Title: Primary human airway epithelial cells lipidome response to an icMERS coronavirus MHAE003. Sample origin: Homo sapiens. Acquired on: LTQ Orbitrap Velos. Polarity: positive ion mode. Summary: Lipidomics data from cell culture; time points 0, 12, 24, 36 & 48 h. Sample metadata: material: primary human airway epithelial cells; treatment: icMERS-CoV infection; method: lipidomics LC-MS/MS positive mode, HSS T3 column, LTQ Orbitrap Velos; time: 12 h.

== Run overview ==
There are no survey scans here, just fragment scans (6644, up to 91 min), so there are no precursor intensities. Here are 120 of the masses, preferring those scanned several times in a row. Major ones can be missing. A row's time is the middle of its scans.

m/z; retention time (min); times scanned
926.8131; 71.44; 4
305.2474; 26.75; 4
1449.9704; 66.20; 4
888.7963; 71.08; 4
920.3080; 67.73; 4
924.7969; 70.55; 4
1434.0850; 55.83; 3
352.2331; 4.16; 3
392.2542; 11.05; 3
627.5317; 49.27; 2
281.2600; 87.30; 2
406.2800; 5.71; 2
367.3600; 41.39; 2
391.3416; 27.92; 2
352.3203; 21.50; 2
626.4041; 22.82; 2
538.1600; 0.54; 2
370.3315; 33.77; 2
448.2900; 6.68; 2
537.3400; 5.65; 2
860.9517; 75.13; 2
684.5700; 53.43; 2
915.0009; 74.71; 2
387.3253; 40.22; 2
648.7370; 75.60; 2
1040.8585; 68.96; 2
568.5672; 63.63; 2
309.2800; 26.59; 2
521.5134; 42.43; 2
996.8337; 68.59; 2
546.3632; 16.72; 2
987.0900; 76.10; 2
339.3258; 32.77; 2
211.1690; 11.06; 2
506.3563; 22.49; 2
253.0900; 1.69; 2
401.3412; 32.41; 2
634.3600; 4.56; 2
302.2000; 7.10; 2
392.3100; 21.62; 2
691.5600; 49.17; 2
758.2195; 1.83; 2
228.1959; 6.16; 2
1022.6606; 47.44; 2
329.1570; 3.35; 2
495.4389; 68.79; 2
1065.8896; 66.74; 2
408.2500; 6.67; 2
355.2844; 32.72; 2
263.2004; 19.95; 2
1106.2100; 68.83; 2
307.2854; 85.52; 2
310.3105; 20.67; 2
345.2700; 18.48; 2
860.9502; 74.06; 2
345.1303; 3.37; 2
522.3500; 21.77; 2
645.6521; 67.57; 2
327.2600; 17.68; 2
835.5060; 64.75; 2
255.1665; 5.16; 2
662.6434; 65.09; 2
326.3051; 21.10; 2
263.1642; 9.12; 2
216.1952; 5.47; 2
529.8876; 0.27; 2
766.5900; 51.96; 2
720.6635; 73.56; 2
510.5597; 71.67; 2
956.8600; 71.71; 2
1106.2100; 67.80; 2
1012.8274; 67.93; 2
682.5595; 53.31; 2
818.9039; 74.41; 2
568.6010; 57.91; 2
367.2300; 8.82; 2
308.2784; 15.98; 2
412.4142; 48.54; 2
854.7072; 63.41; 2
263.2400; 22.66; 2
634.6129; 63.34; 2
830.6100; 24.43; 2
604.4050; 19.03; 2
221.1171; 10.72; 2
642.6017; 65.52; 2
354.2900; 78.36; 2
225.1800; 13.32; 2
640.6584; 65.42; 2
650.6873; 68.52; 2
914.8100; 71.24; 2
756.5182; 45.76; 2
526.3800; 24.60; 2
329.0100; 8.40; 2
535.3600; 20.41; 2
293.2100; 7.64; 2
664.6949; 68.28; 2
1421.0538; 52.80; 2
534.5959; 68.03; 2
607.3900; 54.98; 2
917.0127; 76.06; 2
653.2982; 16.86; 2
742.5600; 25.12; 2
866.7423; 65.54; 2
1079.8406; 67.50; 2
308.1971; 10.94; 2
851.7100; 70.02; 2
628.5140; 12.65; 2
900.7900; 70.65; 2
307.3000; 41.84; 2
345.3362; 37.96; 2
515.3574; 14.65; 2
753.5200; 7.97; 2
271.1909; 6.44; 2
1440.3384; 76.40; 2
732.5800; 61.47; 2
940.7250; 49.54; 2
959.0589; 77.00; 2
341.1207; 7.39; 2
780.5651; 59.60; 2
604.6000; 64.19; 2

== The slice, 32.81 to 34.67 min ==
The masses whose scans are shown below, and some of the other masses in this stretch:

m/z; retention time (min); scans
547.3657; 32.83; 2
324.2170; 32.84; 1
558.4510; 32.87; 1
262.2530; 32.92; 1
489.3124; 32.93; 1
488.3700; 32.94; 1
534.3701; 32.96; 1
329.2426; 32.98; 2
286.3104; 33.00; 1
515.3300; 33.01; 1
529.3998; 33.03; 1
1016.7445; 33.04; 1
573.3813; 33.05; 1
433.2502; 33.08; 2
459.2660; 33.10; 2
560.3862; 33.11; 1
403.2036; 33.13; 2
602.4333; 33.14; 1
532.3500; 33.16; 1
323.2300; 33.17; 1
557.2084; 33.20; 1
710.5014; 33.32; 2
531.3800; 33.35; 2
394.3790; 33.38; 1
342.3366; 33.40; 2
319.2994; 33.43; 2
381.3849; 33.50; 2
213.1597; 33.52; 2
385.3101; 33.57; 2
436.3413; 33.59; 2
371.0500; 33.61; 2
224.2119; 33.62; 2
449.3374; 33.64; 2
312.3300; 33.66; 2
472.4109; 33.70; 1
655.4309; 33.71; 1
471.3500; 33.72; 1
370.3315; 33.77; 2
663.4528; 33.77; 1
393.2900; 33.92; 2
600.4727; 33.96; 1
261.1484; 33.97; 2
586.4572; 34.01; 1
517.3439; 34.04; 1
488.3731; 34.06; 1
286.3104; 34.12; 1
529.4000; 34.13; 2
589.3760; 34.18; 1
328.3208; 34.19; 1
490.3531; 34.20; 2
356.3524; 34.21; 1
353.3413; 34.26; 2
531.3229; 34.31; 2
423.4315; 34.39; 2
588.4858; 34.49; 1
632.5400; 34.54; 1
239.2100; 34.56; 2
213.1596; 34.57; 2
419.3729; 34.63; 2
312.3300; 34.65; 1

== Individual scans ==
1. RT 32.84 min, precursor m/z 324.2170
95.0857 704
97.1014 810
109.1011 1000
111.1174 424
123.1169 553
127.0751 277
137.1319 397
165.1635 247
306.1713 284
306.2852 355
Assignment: Best ion formula, uncertain: C18H30NO4+. A better scan would help confirm this.
Fragment ions:
  95.0857 = C7H11+
  97.1014 = C7H13+
  109.1011 = C8H13+
  111.1174 = C8H15+
  123.1169 = C9H15+
  127.0751 = C7H11O2+
  137.1319 = C10H17+
  165.1635 = C12H21+

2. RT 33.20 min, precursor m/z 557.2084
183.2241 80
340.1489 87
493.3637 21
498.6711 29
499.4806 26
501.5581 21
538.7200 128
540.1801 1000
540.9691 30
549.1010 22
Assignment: Ranked ion formulas (unconfirmed): C23H33N4O12+, score 0.33; C24H37N4O7S2+, score 0.09. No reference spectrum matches.

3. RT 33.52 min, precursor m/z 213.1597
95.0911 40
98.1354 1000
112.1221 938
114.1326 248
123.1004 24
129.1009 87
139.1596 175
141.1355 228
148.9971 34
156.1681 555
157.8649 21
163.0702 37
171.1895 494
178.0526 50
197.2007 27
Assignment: Composition C11H21N2O2+; not identified further. A better scan would help confirm this. Some main peaks are unassigned, so the spectrum may be mixed.

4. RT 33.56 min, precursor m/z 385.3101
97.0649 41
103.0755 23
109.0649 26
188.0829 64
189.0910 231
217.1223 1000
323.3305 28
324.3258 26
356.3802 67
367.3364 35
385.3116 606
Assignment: Ranked ion formulas (unconfirmed): C26H41O2+, score 0.64. Under C26H41O2+: assigned product ions: 217.1223 C14H17O2+, 189.0910 C12H13O2+, 97.0649 C6H9O+. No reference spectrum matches.

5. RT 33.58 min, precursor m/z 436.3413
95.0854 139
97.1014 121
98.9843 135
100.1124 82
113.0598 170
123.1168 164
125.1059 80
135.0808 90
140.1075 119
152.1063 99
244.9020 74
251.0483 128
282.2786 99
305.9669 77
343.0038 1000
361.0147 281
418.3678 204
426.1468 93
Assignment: Best ion formula, uncertain: C26H46NO4+.

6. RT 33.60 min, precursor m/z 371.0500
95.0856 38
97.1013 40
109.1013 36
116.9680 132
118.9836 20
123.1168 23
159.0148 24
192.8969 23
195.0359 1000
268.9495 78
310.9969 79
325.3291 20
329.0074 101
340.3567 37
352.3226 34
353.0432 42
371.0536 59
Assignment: Ranked ion formulas (unconfirmed): C15H16FN2O4S2+, score 0.33. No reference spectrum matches.

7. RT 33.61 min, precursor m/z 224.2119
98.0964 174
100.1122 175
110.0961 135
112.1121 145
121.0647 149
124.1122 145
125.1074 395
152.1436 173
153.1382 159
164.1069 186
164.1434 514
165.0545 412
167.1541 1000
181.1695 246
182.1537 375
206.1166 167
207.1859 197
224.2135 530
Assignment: Likely formula C13H25N3 ([M+H]+, ion C13H26N3+).
Fragment ions:
  98.0964 = C6H12N+
  100.1122 = C6H14N+
  110.0961 = C7H12N+
  112.1121 = C7H14N+
  124.1122 = C8H14N+
  125.1074 = C7H13N2+
  152.1436 = C10H18N+
  153.1382 = C9H17N2+
  164.1434 = C11H18N+
  167.1541 = C10H19N2+
  181.1695 = C11H21N2+
  207.1859 = C13H23N2+
  224.2135 = C13H26N3+ precursor
Chance of each structure for C13H25N3 [M+H]+:
  CC(C)C1N2CC3(C)CN1CC(C)(C2)C3N (0.11)
  something else (0.89)

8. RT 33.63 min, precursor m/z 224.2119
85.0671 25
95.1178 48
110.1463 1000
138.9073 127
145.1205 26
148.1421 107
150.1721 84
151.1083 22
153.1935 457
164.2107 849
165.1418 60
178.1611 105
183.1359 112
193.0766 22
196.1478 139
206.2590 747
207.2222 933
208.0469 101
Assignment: Composition C13H26N3+; not identified further. A better scan would help confirm this. Some main peaks are unassigned, so the spectrum may be mixed.

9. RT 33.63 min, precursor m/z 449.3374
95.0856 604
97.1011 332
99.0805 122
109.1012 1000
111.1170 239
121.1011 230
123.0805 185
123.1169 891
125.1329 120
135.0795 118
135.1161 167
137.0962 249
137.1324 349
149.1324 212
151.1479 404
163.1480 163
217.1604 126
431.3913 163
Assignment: By mass alone: 163.1480 C12H19+, 151.1479 C11H19+, 149.1324 C11H17+, 137.1324 C10H17+, 137.0962 C9H13O+, 135.1161 C10H15+, 125.1329 C9H17+, 123.1169 C9H15+, 121.1011 C9H13+, 111.1170 C8H15+, 109.1012 C8H13+, 97.1011 C7H13+, 95.0856 C7H11+. Ranked ion formulas (unconfirmed): C26H45N2O4+, score 0.48. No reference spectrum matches.

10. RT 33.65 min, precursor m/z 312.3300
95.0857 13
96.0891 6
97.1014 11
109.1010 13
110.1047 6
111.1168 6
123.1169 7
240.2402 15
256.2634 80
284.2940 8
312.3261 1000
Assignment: By mass alone: 111.1168 C8H15+, 109.1010 C8H13+, 97.1014 C7H13+, 95.0857 C7H11+. Formula: undetermined. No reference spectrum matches.

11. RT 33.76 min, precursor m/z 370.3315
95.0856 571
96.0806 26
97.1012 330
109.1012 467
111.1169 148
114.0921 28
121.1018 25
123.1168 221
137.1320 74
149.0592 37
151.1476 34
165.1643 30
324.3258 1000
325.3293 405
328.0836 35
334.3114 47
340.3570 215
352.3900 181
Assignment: Tentatively Gly-C20:0, CCCCCCCCCCCCCCCCCCCC(=O)NCC(=O)O or a related isomer (C22H43NO3, [M+H]+).
Fragment ions:
  95.0856 = C7H11+
  97.1012 = C7H13+
  109.1012 = C8H13+
  111.1169 = C8H15+
  123.1168 = C9H15+
  137.1320 = C10H17+
  324.3258 = C21H42NO+
  334.3114 = C22H40NO+

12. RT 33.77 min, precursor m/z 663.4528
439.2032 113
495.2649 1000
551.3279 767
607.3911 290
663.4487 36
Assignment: Likely Tris(2,4-di-tert-butylphenyl)phosphate, CC(C)(C)c1ccc(OP(=O)(Oc2ccc(C(C)(C)C)cc2C(C)(C)C)Oc2ccc(C(C)(C)C)cc2C(C)(C)C)c(C(C)(C)C)c1 (C42H63O4P, [M+H]+). Likely class: Organic phosphoric acids and derivatives.
Fragment ions:
  439.2032 = C26H32O4P+
  495.2649 = C30H40O4P+
  551.3279 = C34H48O4P+
  607.3911 = C38H56O4P+
  663.4487 = C42H64O4P+ precursor
Chance of each structure for C42H63O4P [M+H]+:
  Tris(2,4-di-tert-butylphenyl)phosphate, CC(C)(C)c1ccc(OP(=O)(Oc2ccc(C(C)(C)C)cc2C(C)(C)C)Oc2ccc(C(C)(C)C)cc2C(C)(C)C)c(C(C)(C)C)c1 (0.80)
  tris(3,5-ditert-butylphenyl) phosphate, CC(C)(C)c1cc(OP(=O)(Oc2cc(C(C)(C)C)cc(C(C)(C)C)c2)Oc2cc(C(C)(C)C)cc(C(C)(C)C)c2)cc(C(C)(C)C)c1 (0.04)
  something else (0.16)

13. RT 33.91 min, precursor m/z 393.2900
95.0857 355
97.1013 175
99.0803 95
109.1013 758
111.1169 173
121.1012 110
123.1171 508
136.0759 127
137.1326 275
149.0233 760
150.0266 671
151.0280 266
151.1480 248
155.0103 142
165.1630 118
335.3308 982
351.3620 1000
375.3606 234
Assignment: By mass alone: 165.1630 C12H21+, 151.1480 C11H19+, 137.1326 C10H17+, 136.0759 C8H10NO+, 123.1171 C9H15+, 121.1012 C9H13+, 111.1169 C8H15+, 109.1013 C8H13+, 97.1013 C7H13+, 95.0857 C7H11+. Formula: undetermined. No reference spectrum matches.

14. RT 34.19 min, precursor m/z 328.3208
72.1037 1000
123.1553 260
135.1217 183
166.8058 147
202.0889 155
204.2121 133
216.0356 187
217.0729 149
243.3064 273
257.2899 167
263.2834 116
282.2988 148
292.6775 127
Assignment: Composition C20H42NO2+; not identified further. Some main peaks are unassigned, so the spectrum may be mixed.

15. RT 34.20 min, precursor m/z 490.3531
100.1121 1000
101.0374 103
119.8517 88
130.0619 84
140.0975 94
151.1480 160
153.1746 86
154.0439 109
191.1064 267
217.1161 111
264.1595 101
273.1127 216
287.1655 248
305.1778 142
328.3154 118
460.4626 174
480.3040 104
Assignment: By mass alone: 151.1480 C11H19+, 100.1121 C6H14N+. Formula: undetermined. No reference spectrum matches.

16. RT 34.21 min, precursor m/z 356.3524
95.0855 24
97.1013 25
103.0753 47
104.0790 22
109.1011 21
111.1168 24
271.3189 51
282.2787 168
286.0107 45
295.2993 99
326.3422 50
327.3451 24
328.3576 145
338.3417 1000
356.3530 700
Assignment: Tentatively Arachidoyl Ethanolamide, CCCCCCCCCCCCCCCCCCCC(=O)NCCO or a related isomer (C22H45NO2, [M+H]+).
Fragment ions:
  103.0753 = C5H11O2+
  282.2787 = C18H36NO+
  295.2993 = C20H39O+
  326.3422 = C21H44NO+
  328.3576 = C21H46NO+
  338.3417 = C22H44NO+
  356.3530 = C22H46NO2+ precursor
Chance of each structure for C22H45NO2 [M+H]+:
  Arachidoyl Ethanolamide, CCCCCCCCCCCCCCCCCCCC(=O)NCCO (0.22)
  2-aminoethyl icosanoate, CCCCCCCCCCCCCCCCCCCC(=O)OCCN (0.04)
  3-hydroxy-N-octadecylbutanamide, CCCCCCCCCCCCCCCCCCNC(=O)CC(C)O (0.03)
  something else (0.71)

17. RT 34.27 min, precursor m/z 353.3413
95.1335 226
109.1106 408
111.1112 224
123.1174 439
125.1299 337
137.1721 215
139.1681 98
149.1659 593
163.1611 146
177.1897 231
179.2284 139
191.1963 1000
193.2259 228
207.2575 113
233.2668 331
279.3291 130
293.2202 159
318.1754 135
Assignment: Composition C23H45O2+; not identified further. A better scan would help confirm this. Some main peaks are unassigned, so the spectrum may be mixed.

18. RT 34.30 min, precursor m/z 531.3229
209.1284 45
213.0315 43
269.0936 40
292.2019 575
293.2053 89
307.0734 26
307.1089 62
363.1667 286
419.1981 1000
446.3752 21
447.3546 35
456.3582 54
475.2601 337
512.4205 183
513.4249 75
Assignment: Best ion formula, uncertain: C31H48O5P+.
Fragment ions:
  213.0315 = C9H10O4P+
  269.0936 = C13H18O4P+
  307.1089 = C16H20O4P+
  419.1981 = C23H32O5P+
  475.2601 = C27H40O5P+

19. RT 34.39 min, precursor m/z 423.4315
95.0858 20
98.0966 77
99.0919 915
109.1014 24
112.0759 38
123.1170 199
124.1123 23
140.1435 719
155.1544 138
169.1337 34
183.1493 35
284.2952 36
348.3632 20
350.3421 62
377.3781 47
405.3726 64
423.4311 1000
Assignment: Tentatively N-(2,2,6,6-tetramethylpiperidin-4-yl)octadecanamide, CCCCCCCCCCCCCCCCCC(=O)NC1CC(C)(C)NC(C)(C)C1 or a related isomer (C27H54N2O, [M+H]+).
Fragment ions:
  98.0966 = C6H12N+
  99.0919 = C5H11N2+
  112.0759 = C6H10NO+
  123.1170 = C9H15+
  140.1435 = C9H18N+
  155.1544 = C9H19N2+
  350.3421 = C23H44NO+
  377.3781 = C26H49O+
  423.4311 = C27H55N2O+ precursor

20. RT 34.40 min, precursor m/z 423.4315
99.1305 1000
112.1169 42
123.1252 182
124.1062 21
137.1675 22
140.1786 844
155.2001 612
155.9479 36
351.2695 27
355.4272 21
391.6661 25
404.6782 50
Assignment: Best ion formula, uncertain: C27H55N2O+. A better scan would help confirm this. Some main peaks are unassigned, so the spectrum may be mixed.

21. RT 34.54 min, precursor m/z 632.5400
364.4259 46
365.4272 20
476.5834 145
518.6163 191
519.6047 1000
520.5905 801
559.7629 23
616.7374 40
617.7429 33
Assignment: Reads as inorganic or metal-containing ion. A better scan would help confirm this.

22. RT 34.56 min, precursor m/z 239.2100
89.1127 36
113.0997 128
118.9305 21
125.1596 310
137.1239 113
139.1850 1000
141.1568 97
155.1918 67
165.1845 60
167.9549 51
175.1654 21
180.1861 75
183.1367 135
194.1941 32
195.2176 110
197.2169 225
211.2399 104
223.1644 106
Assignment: Composition C14H27N2O+; not identified further. A better scan would help confirm this. Some main peaks are unassigned, so the spectrum may be mixed.

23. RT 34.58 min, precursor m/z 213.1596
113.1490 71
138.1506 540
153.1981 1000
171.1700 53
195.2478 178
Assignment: Best ion formula, uncertain: C11H21N2O2+. Some main peaks are unassigned, so the spectrum may be mixed.

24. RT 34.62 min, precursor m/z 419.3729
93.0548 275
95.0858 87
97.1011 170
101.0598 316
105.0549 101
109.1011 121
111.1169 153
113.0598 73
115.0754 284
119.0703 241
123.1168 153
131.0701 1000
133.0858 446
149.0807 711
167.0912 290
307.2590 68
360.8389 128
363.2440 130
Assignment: Likely formula C24H50O5 ([M+H]+, ion C24H51O5+). Likely class: Glycerolipids.
Fragment ions:
  93.0548 = C3H9O3+
  95.0858 = C7H11+
  97.1011 = C7H13+
  101.0598 = C5H9O2+
  105.0549 = C4H9O3+
  109.1011 = C8H13+
  111.1169 = C8H15+
  113.0598 = C6H9O2+
  115.0754 = C6H11O2+
  119.0703 = C5H11O3+
  123.1168 = C9H15+
  131.0701 = C6H11O3+
  149.0807 = C6H13O4+
  167.0912 = C6H15O5+
Chance of each structure for C24H50O5 [M+H]+:
  CC(C)CCCCCCCCCCCCCCCOCC(O)COCC(O)CO (0.17)
  CCCCCCC(C)CCCCCCCCCCOCC(O)COCC(O)CO (0.10)
  3-(2-hydroxy-3-octadecoxypropoxy)propane-1,2-diol, CCCCCCCCCCCCCCCCCCOCC(O)COCC(O)CO (0.08)
  something else (0.65)

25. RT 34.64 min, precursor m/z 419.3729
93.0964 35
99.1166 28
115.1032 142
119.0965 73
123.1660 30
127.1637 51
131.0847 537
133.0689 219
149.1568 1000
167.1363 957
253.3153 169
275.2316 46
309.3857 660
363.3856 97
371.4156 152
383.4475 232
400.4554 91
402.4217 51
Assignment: Best ion formula, uncertain: C24H51O5+. A better scan would help confirm this. Some main peaks are unassigned, so the spectrum may be mixed.

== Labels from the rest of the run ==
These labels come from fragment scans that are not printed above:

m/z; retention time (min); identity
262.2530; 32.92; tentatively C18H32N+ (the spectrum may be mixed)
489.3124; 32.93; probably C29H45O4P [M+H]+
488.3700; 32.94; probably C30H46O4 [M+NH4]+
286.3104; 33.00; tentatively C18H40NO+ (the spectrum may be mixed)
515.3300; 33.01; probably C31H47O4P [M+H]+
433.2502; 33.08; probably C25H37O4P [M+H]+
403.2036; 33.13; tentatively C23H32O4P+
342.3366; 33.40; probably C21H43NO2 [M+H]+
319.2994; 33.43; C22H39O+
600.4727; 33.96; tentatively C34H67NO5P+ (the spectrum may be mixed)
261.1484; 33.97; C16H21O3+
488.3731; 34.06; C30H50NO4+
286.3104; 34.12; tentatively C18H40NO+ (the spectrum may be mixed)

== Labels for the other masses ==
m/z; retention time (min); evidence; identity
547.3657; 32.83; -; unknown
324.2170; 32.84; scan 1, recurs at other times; tentatively C18H30NO4+ (perhaps background, or a peak's tail)
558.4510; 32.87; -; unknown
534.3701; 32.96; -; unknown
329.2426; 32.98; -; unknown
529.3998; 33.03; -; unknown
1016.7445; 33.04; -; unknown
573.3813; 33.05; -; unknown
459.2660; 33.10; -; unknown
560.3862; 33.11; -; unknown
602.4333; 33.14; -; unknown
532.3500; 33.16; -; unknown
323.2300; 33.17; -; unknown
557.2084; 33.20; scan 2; unknown
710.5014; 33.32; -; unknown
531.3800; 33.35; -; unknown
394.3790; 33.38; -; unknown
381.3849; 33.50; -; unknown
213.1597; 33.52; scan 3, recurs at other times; probably C11H21N2O2+ (the spectrum may be mixed) (perhaps background, or a peak's tail)
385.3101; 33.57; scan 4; unknown
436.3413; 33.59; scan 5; tentatively C26H46NO4+
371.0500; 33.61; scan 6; unknown
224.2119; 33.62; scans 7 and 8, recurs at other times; probably C13H25N3 [M+H]+ (perhaps background, or a peak's tail)
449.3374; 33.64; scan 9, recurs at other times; unknown (perhaps background, or a peak's tail)
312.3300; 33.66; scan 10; unknown
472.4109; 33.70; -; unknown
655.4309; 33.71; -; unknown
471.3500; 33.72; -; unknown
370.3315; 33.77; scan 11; tentatively Gly-C20:0 or an isomer, C22H43NO3 [M+H]+
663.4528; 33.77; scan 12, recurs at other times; likely Tris(2,4-di-tert-butylphenyl)phosphate, C42H63O4P [M+H]+, usually a lab contaminant (perhaps background, or a peak's tail)
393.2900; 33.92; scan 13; unknown
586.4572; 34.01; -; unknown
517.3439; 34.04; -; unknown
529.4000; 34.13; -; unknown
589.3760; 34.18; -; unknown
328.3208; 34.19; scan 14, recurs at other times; probably C20H42NO2+ (the spectrum may be mixed) (perhaps background, or a peak's tail)
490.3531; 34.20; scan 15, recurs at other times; unknown (perhaps background, or a peak's tail)
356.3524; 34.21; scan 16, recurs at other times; tentatively Arachidoyl Ethanolamide or an isomer, C22H45NO2 [M+H]+ (perhaps background, or a peak's tail)
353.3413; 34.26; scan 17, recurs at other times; probably C23H45O2+ (the spectrum may be mixed) (perhaps background, or a peak's tail)
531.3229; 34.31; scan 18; tentatively C31H48O5P+
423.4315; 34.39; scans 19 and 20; tentatively N-(2,2,6,6-tetramethylpiperidin-4-yl)octadecanamide or an isomer, C27H54N2O [M+H]+, usually a lab contaminant
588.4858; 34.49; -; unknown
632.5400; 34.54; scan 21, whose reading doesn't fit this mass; unknown
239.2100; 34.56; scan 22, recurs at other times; probably C14H27N2O+ (the spectrum may be mixed) (perhaps background, or a peak's tail)
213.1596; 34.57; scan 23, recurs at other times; tentatively C11H21N2O2+ (the spectrum may be mixed) (perhaps background, or a peak's tail)
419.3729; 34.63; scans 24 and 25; probably C24H50O5 [M+H]+
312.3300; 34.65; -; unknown